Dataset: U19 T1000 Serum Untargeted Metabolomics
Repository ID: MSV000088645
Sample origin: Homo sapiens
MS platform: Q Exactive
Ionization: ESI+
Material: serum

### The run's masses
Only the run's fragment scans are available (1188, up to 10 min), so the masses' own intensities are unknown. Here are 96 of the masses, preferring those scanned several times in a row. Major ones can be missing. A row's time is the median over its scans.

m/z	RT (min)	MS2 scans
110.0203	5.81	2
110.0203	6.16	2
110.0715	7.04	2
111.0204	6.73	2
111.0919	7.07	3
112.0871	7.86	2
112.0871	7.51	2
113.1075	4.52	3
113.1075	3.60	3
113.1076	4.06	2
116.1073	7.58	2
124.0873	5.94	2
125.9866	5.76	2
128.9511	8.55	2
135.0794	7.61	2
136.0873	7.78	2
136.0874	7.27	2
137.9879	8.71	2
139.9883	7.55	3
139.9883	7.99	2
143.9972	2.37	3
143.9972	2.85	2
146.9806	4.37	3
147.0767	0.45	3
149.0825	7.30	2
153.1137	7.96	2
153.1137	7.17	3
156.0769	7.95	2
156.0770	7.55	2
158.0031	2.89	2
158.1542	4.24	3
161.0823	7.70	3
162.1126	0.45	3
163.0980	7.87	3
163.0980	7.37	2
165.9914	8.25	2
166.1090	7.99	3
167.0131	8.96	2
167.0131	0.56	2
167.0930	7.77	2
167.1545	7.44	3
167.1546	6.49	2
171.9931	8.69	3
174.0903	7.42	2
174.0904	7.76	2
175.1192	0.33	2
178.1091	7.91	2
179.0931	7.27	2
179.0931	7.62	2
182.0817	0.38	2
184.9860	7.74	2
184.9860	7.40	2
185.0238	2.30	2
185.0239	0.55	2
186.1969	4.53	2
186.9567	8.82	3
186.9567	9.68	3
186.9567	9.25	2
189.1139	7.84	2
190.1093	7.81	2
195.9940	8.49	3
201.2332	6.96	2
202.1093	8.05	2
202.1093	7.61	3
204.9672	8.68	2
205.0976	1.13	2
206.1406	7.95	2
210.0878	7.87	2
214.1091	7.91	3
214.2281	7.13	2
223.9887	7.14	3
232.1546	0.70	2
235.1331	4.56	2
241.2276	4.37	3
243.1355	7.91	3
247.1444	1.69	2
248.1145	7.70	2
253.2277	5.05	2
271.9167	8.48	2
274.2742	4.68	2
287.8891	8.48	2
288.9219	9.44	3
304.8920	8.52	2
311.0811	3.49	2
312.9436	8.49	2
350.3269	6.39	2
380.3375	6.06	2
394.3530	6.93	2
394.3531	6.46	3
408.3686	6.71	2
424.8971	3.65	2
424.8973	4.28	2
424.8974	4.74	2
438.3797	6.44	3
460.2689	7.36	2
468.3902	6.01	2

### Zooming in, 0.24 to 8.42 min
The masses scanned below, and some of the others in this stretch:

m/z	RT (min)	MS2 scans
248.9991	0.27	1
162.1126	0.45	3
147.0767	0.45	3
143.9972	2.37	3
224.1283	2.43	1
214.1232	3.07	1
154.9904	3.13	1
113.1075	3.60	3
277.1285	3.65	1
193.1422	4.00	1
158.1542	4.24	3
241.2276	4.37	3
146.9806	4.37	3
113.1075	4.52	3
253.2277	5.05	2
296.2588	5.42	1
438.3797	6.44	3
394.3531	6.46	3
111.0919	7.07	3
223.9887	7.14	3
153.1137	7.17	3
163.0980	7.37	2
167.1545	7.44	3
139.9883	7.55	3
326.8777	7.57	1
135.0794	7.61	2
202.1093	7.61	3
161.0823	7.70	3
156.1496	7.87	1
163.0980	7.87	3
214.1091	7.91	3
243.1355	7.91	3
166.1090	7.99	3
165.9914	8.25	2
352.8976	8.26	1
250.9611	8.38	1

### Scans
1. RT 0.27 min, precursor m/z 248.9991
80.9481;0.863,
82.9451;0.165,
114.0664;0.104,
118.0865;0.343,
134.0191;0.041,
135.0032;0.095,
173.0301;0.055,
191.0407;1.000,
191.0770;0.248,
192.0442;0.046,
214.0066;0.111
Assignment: Unassigned.

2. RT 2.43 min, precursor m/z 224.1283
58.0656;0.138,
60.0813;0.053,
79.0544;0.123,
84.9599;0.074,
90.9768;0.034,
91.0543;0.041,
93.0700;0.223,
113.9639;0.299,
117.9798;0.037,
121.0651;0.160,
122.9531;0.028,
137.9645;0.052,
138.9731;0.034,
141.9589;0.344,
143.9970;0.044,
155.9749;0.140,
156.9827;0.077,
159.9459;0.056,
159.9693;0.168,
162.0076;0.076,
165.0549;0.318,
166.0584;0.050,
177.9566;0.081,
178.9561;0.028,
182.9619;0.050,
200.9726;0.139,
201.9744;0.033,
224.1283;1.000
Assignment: Ion formula C12H18NO3+; adduct and structure open.

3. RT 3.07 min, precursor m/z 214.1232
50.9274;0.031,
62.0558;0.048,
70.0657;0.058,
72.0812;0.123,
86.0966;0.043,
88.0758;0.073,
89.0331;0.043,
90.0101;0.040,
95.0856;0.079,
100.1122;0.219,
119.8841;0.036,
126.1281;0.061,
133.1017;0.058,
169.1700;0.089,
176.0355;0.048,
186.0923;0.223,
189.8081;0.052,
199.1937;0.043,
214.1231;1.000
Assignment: Tentative composition C14H16NO+.

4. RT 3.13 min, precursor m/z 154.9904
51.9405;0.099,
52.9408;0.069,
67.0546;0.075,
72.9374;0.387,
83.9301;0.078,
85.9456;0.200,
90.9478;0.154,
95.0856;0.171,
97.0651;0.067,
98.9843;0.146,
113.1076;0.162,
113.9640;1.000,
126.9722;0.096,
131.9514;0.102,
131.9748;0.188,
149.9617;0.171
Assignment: Likely inorganic or metal-containing ion.

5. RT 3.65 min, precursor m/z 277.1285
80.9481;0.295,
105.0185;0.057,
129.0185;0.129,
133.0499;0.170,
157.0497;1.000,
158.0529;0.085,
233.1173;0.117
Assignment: [M+H]+ of C12H20O7, probably Triethyl citrate, CCOC(=O)CC(O)(CC(=O)OCC)C(=O)OCC. Class: Carboxylic acids and derivatives.
Annotated peaks:
105.0185 C3H5O4+
129.0185 C5H5O4+
133.0499 C5H9O4+
157.0497 C7H9O4+
Candidates for C12H20O7 [M+H]+, with the chance of each:
Triethyl citrate, CCOC(=O)CC(O)(CC(=O)OCC)C(=O)OCC (0.75)
something else (0.25)

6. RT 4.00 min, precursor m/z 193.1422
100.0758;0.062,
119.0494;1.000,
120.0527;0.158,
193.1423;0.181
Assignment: Ion formula C12H18NO+; adduct and structure open. Class: Benzene and substituted derivatives. The selected precursor is its M+1 isotope peak.

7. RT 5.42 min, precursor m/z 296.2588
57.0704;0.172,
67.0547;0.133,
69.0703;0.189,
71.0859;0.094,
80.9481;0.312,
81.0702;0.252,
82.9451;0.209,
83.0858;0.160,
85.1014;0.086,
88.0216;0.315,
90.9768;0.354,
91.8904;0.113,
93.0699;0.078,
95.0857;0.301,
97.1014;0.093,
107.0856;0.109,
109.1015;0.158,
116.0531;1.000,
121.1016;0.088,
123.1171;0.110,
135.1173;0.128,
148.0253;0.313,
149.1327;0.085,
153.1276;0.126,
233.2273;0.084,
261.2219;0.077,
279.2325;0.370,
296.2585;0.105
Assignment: Ion formula C18H34NO2+; adduct and structure open. This scan alone may not settle the call. Some main peaks are unassigned, so the spectrum may be mixed.

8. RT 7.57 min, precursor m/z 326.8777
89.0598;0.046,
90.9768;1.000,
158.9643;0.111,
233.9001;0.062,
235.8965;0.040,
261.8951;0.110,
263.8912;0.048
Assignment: Likely salt cluster ion: C2H6O6Cl2Na4K+.

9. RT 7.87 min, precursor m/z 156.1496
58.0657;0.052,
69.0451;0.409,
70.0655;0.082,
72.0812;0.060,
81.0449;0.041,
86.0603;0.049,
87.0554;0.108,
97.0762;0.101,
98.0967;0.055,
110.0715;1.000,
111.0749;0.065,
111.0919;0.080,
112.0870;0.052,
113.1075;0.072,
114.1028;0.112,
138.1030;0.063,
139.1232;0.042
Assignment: Ion C8H18N3+, likely [M+H]+ of C8H17N3; structure open. Some main peaks are unassigned, so the spectrum may be mixed.

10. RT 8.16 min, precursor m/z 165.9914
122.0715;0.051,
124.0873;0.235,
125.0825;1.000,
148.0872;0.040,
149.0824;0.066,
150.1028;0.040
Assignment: Likely inorganic or metal-containing ion. This scan alone may not settle the call.

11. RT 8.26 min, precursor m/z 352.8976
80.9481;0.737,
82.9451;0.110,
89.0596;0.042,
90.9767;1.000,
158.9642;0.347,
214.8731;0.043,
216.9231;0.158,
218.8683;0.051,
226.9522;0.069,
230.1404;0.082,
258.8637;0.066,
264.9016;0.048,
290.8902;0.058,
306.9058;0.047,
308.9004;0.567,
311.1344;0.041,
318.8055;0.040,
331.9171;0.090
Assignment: Likely inorganic or metal-containing ion.

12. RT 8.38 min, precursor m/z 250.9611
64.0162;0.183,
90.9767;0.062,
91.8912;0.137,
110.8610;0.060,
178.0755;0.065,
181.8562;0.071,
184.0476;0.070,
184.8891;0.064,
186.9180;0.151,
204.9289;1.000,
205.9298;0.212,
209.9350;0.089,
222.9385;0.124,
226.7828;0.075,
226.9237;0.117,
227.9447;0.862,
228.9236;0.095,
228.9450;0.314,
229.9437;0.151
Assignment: Likely inorganic or metal-containing ion.

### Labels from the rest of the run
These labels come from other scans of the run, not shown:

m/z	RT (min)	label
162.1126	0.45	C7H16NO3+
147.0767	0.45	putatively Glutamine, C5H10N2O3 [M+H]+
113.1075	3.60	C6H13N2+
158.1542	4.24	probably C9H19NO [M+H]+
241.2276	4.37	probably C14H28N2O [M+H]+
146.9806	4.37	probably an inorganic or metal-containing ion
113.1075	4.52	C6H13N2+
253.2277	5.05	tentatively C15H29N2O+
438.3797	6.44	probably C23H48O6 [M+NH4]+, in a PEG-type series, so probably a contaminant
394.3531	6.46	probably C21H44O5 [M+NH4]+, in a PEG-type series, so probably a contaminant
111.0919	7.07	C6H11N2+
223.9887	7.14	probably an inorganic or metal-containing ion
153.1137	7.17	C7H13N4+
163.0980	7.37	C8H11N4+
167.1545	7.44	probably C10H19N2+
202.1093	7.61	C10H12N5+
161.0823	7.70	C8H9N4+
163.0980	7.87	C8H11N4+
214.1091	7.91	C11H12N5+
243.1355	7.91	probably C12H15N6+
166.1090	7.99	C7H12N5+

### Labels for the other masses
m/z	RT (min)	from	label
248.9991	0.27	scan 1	unassigned
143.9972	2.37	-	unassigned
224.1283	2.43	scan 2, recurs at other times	probably C12H18NO3+ (perhaps background, or a peak's tail)
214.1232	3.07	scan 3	tentatively C14H16NO+
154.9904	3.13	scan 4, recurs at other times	probably an inorganic or metal-containing ion (perhaps background, or a peak's tail)
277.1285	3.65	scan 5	likely Triethyl citrate, C12H20O7 [M+H]+, usually a lab contaminant
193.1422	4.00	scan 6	perhaps an isotope peak of C12H18NO+
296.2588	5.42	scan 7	probably C18H34NO2+ (the spectrum may be mixed)
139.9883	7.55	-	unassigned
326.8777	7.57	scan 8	probably a salt cluster ion
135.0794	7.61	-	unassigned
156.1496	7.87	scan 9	probably C8H17N3 [M+H]+ (the spectrum may be mixed)
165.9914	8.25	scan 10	probably an inorganic or metal-containing ion
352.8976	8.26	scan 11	probably an inorganic or metal-containing ion
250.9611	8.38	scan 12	probably an inorganic or metal-containing ion